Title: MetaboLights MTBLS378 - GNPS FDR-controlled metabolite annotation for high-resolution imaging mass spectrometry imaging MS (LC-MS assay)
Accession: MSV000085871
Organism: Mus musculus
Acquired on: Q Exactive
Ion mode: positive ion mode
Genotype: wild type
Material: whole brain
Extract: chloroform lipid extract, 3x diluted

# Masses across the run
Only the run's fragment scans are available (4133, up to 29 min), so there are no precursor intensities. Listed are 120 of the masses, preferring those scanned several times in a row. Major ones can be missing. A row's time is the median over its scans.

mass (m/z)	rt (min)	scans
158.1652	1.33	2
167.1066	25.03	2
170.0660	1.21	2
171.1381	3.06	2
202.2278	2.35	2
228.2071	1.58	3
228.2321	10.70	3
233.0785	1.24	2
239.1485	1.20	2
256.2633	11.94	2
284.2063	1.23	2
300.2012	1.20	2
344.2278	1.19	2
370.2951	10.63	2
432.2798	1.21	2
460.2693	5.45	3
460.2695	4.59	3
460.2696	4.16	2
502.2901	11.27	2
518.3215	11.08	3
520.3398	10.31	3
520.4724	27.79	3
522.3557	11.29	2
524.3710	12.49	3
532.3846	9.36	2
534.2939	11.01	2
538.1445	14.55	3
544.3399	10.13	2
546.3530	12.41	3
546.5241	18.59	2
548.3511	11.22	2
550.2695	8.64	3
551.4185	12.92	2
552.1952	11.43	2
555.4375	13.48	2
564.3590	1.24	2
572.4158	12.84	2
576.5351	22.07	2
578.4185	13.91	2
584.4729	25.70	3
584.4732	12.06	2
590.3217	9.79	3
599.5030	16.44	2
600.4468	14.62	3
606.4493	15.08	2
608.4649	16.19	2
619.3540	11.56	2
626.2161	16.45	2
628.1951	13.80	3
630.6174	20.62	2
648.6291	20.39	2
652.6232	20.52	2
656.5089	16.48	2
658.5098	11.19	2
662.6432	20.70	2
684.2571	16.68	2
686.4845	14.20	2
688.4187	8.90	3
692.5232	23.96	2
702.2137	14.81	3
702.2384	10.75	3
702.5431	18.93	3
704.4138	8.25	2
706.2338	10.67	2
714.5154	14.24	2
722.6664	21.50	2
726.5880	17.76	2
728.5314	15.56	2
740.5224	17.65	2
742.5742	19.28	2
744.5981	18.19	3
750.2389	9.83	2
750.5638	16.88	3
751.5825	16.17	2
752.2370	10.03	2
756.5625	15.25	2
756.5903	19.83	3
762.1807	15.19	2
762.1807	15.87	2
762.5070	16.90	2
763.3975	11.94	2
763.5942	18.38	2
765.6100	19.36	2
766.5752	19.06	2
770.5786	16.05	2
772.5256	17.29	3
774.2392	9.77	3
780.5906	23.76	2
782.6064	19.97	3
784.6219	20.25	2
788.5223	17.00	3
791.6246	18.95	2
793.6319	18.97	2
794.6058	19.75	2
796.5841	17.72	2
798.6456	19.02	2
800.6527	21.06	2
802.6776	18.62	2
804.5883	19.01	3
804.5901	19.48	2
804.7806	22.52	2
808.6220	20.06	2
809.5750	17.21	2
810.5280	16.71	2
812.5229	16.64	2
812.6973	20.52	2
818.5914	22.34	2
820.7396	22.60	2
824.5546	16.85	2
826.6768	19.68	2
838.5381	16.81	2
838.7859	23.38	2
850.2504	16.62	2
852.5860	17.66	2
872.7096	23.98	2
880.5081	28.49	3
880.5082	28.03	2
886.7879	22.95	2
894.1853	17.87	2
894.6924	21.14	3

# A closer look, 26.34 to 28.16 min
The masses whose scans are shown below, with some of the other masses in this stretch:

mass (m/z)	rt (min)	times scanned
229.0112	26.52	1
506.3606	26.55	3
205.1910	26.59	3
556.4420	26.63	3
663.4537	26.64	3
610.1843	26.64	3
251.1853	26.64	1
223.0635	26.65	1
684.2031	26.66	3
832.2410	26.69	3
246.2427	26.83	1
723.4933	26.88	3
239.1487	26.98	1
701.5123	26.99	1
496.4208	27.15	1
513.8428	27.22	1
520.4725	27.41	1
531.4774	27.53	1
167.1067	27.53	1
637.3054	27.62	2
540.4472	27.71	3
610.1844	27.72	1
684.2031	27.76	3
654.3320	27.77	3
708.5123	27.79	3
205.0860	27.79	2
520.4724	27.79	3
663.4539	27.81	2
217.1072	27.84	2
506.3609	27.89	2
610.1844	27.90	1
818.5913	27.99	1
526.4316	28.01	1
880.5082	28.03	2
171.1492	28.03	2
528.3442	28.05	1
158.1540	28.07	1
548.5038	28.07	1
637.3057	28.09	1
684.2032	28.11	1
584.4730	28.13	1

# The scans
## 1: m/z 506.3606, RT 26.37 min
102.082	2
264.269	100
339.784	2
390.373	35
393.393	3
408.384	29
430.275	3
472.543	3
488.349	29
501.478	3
Probably CerP 26:1;O2, C26H52NO6P, as [M+H]+.
Assigned peaks: 264.269 = C18H34N+; 408.384 = C26H50NO2+; 488.349 = C26H51NO5P+

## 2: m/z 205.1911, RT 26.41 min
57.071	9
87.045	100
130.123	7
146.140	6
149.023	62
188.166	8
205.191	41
By mass alone: 146.140 C5H16N5+, 130.123 C7H16NO+.

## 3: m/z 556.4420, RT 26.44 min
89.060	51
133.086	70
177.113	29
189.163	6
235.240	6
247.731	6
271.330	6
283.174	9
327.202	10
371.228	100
Likely Octaethylene glycol monododecyl ether, CCCCCCCCCCCCOCCOCCOCCOCCOCCOCCOCCOCCO or a close isomer (C28H58O9, [M+NH4]+). Class: Organooxygen compounds.
Assigned peaks: 89.060 = C4H9O2+; 133.086 = C6H13O3+; 177.113 = C8H17O4+; 327.202 = C14H31O8+; 371.228 = C16H35O9+

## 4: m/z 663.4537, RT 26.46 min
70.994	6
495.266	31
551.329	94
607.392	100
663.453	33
[M+H]+ of C42H63O4P, probably Tris(2,4-di-tert-butylphenyl)phosphate, CC(C)(C)c1ccc(OP(=O)(Oc2ccc(C(C)(C)C)cc2C(C)(C)C)Oc2ccc(C(C)(C)C)cc2C(C)(C)C)c(C(C)(C)C)c1. Class: Organic phosphoric acids and derivatives.
Assigned peaks: 495.266 = C30H40O4P+; 551.329 = C34H48O4P+; 607.392 = C38H56O4P+; 663.453 = C42H64O4P+ (precursor)
Chance of each structure for C42H63O4P [M+H]+: Tris(2,4-di-tert-butylphenyl)phosphate, CC(C)(C)c1ccc(OP(=O)(Oc2ccc(C(C)(C)C)cc2C(C)(C)C)Oc2ccc(C(C)(C)C)cc2C(C)(C)C)c(C(C)(C)C)c1 (0.77); something else (0.23)

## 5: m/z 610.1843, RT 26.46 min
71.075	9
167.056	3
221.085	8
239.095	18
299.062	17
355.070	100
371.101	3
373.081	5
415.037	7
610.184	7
Likely siloxane background ion.

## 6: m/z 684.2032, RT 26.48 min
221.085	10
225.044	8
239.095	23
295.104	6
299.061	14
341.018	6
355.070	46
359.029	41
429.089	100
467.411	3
Likely siloxane background ion.

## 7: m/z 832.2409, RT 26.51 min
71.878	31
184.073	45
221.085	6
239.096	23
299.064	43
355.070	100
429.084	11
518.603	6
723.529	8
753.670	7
Likely siloxane background ion.

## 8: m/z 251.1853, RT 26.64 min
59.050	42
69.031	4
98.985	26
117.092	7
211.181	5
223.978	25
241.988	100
The ion is C12H27O5+.

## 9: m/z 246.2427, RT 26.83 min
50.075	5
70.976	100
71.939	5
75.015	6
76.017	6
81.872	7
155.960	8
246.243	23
Ion formula probably C14H32NO2+. Some main peaks are unassigned, so the spectrum may be mixed.

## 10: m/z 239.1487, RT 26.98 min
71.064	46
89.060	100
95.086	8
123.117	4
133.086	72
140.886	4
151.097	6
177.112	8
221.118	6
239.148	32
[M+H]+ of C10H22O6, probably pentaethylene glycol, OCCOCCOCCOCCOCCO.
Assigned peaks: 89.060 = C4H9O2+ (*CCOCCO); 95.086 = C7H11+; 123.117 = C9H15+; 133.086 = C6H13O3+ (*CCOCCOCCO); 151.097 = C6H15O4+ (*OCCOCCOCCO); 177.112 = C8H17O4+ (*CCOCCOCCOCCO); 239.148 = C10H23O6+ (precursor)
Chance of each structure for C10H22O6 [M+H]+: pentaethylene glycol, OCCOCCOCCOCCOCCO (0.72); something else (0.28)

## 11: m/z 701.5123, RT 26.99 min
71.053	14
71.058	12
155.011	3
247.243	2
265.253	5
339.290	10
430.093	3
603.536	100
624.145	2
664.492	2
Ion C39H74O8P+, likely [M+H]+ of C39H73O8P; structure open. Class: Glycerophospholipids.
Assigned peaks: 265.253 = C18H33O+; 339.290 = C21H39O3+; 603.536 = C39H71O4+

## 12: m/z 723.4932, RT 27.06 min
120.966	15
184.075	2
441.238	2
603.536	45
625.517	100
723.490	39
[M+Na]+ of PA 36:2, C39H73O8P. This ion alone may not settle the call.
Assigned peaks: 625.517 = C39H70NaO4+; 723.490 = C39H73NaO8P+ (precursor)

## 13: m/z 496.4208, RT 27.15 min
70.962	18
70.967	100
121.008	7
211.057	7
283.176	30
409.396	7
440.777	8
Ion formula probably C26H58NO7+. Some main peaks are unassigned, so the spectrum may be mixed.

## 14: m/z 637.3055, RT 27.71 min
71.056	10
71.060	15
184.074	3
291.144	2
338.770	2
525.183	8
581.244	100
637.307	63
Ion formula probably C33H51O8P2+. This ion alone may not settle the call.
Assigned peaks: 581.244 = C29H43O8P2+; 637.307 = C33H51O8P2+ (precursor)

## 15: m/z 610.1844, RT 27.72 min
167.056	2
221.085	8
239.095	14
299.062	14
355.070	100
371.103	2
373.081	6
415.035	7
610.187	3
Likely siloxane background ion.

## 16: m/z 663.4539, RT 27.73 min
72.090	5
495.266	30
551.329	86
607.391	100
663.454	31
[M+H]+ of C42H63O4P, probably Tris(2,4-di-tert-butylphenyl)phosphate, CC(C)(C)c1ccc(OP(=O)(Oc2ccc(C(C)(C)C)cc2C(C)(C)C)Oc2ccc(C(C)(C)C)cc2C(C)(C)C)c(C(C)(C)C)c1. Class: Organic phosphoric acids and derivatives.
Assigned peaks: 495.266 = C30H40O4P+; 551.329 = C34H48O4P+; 607.391 = C38H56O4P+; 663.454 = C42H64O4P+ (precursor)
Chance of each structure for C42H63O4P [M+H]+: Tris(2,4-di-tert-butylphenyl)phosphate, CC(C)(C)c1ccc(OP(=O)(Oc2ccc(C(C)(C)C)cc2C(C)(C)C)Oc2ccc(C(C)(C)C)cc2C(C)(C)C)c(C(C)(C)C)c1 (0.78); something else (0.22)

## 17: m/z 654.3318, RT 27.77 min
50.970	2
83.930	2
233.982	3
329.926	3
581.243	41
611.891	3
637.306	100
Tentatively CC(C)(C)c1ccc(OP2(=O)OCC3(CO2)COP(=O)(Oc2ccc(C(C)(C)C)cc2C(C)(C)C)OC3)c(C(C)(C)C)c1 (C33H50O8P2, [M+NH4]+). This scan alone may not settle the call.
Assigned peaks: 581.243 = C29H43O8P2+; 637.306 = C33H51O8P2+
Chance of each structure for C33H50O8P2 [M+NH4]+: CC(C)(C)c1ccc(OP2(=O)OCC3(CO2)COP(=O)(Oc2ccc(C(C)(C)C)cc2C(C)(C)C)OC3)c(C(C)(C)C)c1 (0.58); something else (0.42)

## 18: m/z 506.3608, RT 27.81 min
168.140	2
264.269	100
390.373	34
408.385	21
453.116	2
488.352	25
Probably CerP 26:1;O2, C26H52NO6P, as [M+H]+.
Assigned peaks: 264.269 = C18H34N+; 408.385 = C26H50NO2+; 488.352 = C26H51NO5P+

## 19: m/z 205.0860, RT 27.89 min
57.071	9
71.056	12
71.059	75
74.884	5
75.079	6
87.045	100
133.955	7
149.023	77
The ion is C12H13O3+. This scan alone may not settle the call.
Assigned peaks: 57.071 = C4H9+; 87.045 = C4H7O2+; 149.023 = C8H5O3+

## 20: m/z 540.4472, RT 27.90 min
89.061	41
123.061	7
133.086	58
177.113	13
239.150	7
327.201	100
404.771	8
Tentatively CCCCCCCCCCCCCCOCCOCCOCCOCCOCCOCCOCCO or a related isomer (C28H58O8, [M+NH4]+). Class: Organooxygen compounds.
Assigned peaks: 239.150 = C10H23O6+; 327.201 = C14H31O8+

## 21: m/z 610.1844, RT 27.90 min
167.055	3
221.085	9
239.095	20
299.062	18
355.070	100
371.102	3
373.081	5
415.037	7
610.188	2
Likely siloxane background ion.

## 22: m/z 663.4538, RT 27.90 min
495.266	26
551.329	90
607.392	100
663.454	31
[M+H]+ of C42H63O4P, probably Tris(2,4-di-tert-butylphenyl)phosphate, CC(C)(C)c1ccc(OP(=O)(Oc2ccc(C(C)(C)C)cc2C(C)(C)C)Oc2ccc(C(C)(C)C)cc2C(C)(C)C)c(C(C)(C)C)c1. Class: Organic phosphoric acids and derivatives.
Assigned peaks: 495.266 = C30H40O4P+; 551.329 = C34H48O4P+; 607.392 = C38H56O4P+; 663.454 = C42H64O4P+ (precursor)
Chance of each structure for C42H63O4P [M+H]+: Tris(2,4-di-tert-butylphenyl)phosphate, CC(C)(C)c1ccc(OP(=O)(Oc2ccc(C(C)(C)C)cc2C(C)(C)C)Oc2ccc(C(C)(C)C)cc2C(C)(C)C)c(C(C)(C)C)c1 (0.78); something else (0.22)

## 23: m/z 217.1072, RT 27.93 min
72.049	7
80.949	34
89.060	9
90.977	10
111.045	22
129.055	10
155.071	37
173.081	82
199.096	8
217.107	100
Ion C10H17O5+, likely [M+H]+ of C10H16O5; structure open.
Assigned peaks: 89.060 = C4H9O2+; 111.045 = C6H7O2+; 129.055 = C6H9O3+; 155.071 = C8H11O3+; 173.081 = C8H13O4+; 199.096 = C10H15O4+; 217.107 = C10H17O5+ (precursor)
Chance of each structure: Lactone G (AA-DEG), O=C1CCCCC(=O)OCCOCCO1 as [M+H]+ (0.29); bis(2-hydroxyethyl) hexanedioate, O=C(CCCCC(=O)OCCO)OCCO as [M+H-H2O]+ (0.05); something else (0.66)

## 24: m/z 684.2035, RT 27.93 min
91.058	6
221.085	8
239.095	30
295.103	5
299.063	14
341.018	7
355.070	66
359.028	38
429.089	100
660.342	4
Likely siloxane background ion.

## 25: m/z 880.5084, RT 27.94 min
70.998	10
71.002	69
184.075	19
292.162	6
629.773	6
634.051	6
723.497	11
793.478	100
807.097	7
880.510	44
Ion formula probably C48H76NNaO10P+.

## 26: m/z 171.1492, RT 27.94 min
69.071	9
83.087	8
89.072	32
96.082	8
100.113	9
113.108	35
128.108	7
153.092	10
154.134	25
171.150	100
The ion is C9H19N2O+. This scan alone may not settle the call.
Assigned peaks: 69.071 = C5H9+; 83.087 = C6H11+; 89.072 = C3H9N2O+; 100.113 = C6H14N+; 113.108 = C6H13N2+; 128.108 = C7H14NO+; 171.150 = C9H19N2O+ (precursor)
Chance of each structure for C9H18N2O [M+H]+: 3-Cyclohexyl-1,1-dimethylurea, CN(C)C(=O)NC1CCCCC1 (0.15); something else (0.85)

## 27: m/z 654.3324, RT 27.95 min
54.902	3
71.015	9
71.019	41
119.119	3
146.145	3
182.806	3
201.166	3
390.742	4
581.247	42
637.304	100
Tentatively CC(C)(C)c1ccc(OP2(=O)OCC3(CO2)COP(=O)(Oc2ccc(C(C)(C)C)cc2C(C)(C)C)OC3)c(C(C)(C)C)c1 (C33H50O8P2, [M+NH4]+). This scan alone may not settle the call.
Assigned peaks: 637.304 = C33H51O8P2+
Chance of each structure for C33H50O8P2 [M+NH4]+: CC(C)(C)c1ccc(OP2(=O)OCC3(CO2)COP(=O)(Oc2ccc(C(C)(C)C)cc2C(C)(C)C)OC3)c(C(C)(C)C)c1 (0.58); something else (0.42)

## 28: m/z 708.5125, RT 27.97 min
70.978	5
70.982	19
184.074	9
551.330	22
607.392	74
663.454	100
Mass differences fit C2H7N to 663.454. Tentative formulas, best first: C44H71NO4P+ 0.11.

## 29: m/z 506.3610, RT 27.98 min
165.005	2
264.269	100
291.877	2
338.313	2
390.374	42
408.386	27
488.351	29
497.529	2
Probably CerP 26:1;O2, C26H52NO6P, as [M+H]+. This scan alone may not settle the call.
Assigned peaks: 264.269 = C18H34N+; 488.351 = C26H51NO5P+

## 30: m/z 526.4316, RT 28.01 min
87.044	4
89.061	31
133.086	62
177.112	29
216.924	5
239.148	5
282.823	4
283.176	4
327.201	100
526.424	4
Ion C27H60NO8+, likely [M+NH4]+ of C27H56O8; structure open. Class: Organooxygen compounds.
Assigned peaks: 239.148 = C10H23O6+; 283.176 = C12H27O7+; 327.201 = C14H31O8+

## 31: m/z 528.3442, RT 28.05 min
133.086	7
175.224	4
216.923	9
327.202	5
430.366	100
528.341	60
A weak lead: CerP 26:1;O2, C26H52NO6P, [M+Na]+. This ion alone may not settle the call.
Assigned peaks: 430.366 = C26H49NNaO2+; 528.341 = C26H52NNaO6P+ (precursor)

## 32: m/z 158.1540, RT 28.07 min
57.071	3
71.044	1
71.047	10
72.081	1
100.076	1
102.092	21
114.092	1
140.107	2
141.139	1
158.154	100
Ion C9H20NO+, likely [M+H]+ of C9H19NO; structure open.
Assigned peaks: 57.071 = C4H9+; 72.081 = C4H10N+; 100.076 = C5H10NO+; 102.092 = C5H12NO+; 114.092 = C6H12NO+; 158.154 = C9H20NO+ (precursor)

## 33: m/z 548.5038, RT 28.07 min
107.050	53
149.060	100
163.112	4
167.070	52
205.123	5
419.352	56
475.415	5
Likely Irganox 1076, CCCCCCCCCCCCCCCCCCOC(=O)CCc1cc(C(C)(C)C)c(O)c(C(C)(C)C)c1 or a close isomer (C35H62O3, [M+NH4]+). Class: Fatty Acyls.
Assigned peaks: 107.050 = C7H7O+; 149.060 = C9H9O2+; 167.070 = C9H11O3+; 205.123 = C13H17O2+; 419.352 = C27H47O3+; 475.415 = C31H55O3+

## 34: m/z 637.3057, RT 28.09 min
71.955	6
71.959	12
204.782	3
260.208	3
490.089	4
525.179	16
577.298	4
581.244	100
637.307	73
Ion formula probably C33H51O8P2+. This ion alone may not settle the call.
Assigned peaks: 525.179 = C25H35O8P2+; 581.244 = C29H43O8P2+; 637.307 = C33H51O8P2+ (precursor)

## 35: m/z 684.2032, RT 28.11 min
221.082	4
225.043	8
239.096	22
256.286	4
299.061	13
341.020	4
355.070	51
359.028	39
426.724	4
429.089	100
Likely siloxane background ion.

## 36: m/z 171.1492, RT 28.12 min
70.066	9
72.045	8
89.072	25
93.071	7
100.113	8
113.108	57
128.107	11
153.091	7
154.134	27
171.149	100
Ion C9H19N2O+, likely [M+H]+ of C9H18N2O; structure open.
Assigned peaks: 70.066 = C4H8N+; 72.045 = C3H6NO+; 89.072 = C3H9N2O+; 93.071 = C7H9+; 100.113 = C6H14N+; 113.108 = C6H13N2+; 128.107 = C7H14NO+; 171.149 = C9H19N2O+ (precursor)

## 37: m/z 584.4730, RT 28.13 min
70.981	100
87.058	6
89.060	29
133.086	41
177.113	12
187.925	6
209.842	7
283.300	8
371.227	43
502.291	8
Ion formula probably C30H66NO9+.
Assigned peaks: 89.060 = C4H9O2+; 133.086 = C6H13O3+; 177.113 = C8H17O4+; 283.300 = C19H39O+; 371.227 = C16H35O9+

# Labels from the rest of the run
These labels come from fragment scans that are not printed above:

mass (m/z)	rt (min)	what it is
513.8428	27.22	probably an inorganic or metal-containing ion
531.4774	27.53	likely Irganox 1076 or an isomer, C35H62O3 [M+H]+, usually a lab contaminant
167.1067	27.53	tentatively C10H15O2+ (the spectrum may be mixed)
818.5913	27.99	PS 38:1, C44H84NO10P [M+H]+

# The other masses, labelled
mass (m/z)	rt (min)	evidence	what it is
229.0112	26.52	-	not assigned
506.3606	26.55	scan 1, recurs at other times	likely CerP 26:1;O2, C26H52NO6P [M+H]+, often an added standard (perhaps background, or a peak's tail)
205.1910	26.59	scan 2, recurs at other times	not assigned (perhaps background, or a peak's tail)
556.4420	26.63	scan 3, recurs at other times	likely Octaethylene glycol monododecyl ether or an isomer, C28H58O9 [M+NH4]+, usually a lab contaminant (perhaps background, or a peak's tail)
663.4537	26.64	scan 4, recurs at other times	likely Tris(2,4-di-tert-butylphenyl)phosphate, C42H63O4P [M+H]+, usually a lab contaminant (perhaps background, or a peak's tail)
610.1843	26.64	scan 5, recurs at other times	probably a siloxane background ion (perhaps background, or a peak's tail)
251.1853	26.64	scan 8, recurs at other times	probably C12H27O5+ (perhaps background, or a peak's tail)
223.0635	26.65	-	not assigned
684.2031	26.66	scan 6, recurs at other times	probably a siloxane background ion (perhaps background, or a peak's tail)
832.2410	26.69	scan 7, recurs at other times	probably a siloxane background ion (perhaps background, or a peak's tail)
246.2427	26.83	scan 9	tentatively C14H32NO2+ (the spectrum may be mixed)
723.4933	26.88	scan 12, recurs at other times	likely PA 36:2, C39H73O8P [M+Na]+ (perhaps background, or a peak's tail)
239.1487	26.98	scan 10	likely pentaethylene glycol, C10H22O6 [M+H]+, usually a lab contaminant
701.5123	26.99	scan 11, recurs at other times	probably C39H73O8P [M+H]+ (perhaps background, or a peak's tail)
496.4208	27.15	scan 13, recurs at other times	tentatively C26H58NO7+ (the spectrum may be mixed) (perhaps background, or a peak's tail)
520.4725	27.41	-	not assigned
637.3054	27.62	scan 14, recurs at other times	tentatively C33H51O8P2+ (perhaps background, or a peak's tail)
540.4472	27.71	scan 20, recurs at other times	tentatively CCCCCCCCCCCCCCOCCOCCOCCOCCOCCOCCOCCO or an isomer, C28H58O8 [M+NH4]+, usually a lab contaminant (perhaps background, or a peak's tail)
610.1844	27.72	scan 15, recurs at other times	probably a siloxane background ion (perhaps background, or a peak's tail)
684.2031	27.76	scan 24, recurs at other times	probably a siloxane background ion (perhaps background, or a peak's tail)
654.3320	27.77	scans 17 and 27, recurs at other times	tentatively CC(C)(C)c1ccc(OP2(=O)OCC3(CO2)COP(=O)(Oc2ccc(C(C)(C)C)cc2C(C)(C)C)OC3)c(C(C)(C)C)c1, C33H50O8P2 [M+NH4]+, usually a lab contaminant (perhaps background, or a peak's tail)
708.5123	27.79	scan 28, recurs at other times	not assigned (perhaps background, or a peak's tail)
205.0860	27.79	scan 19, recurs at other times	probably C12H13O3+ (perhaps background, or a peak's tail)
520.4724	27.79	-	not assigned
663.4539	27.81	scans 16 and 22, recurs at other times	likely Tris(2,4-di-tert-butylphenyl)phosphate, C42H63O4P [M+H]+, usually a lab contaminant (perhaps background, or a peak's tail)
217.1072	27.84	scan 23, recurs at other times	probably C10H16O5 [M+H]+ (perhaps background, or a peak's tail)
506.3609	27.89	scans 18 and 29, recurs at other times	likely CerP 26:1;O2, C26H52NO6P [M+H]+, often an added standard (perhaps background, or a peak's tail)
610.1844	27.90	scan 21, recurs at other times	probably a siloxane background ion (perhaps background, or a peak's tail)
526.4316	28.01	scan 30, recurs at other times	probably C27H56O8 [M+NH4]+ (perhaps background, or a peak's tail)
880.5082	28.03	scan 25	tentatively C48H76NNaO10P+
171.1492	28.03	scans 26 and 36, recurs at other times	probably C9H18N2O [M+H]+ (perhaps background, or a peak's tail)
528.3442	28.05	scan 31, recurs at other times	tentatively CerP 26:1;O2, C26H52NO6P [M+Na]+, often an added standard (perhaps background, or a peak's tail)
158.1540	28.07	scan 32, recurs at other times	probably C9H19NO [M+H]+ (perhaps background, or a peak's tail)
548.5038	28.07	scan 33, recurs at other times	likely Irganox 1076 or an isomer, C35H62O3 [M+NH4]+, usually a lab contaminant (perhaps background, or a peak's tail)
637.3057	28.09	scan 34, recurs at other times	tentatively C33H51O8P2+ (perhaps background, or a peak's tail)
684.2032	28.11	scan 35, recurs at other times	probably a siloxane background ion (perhaps background, or a peak's tail)
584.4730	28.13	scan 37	tentatively C30H66NO9+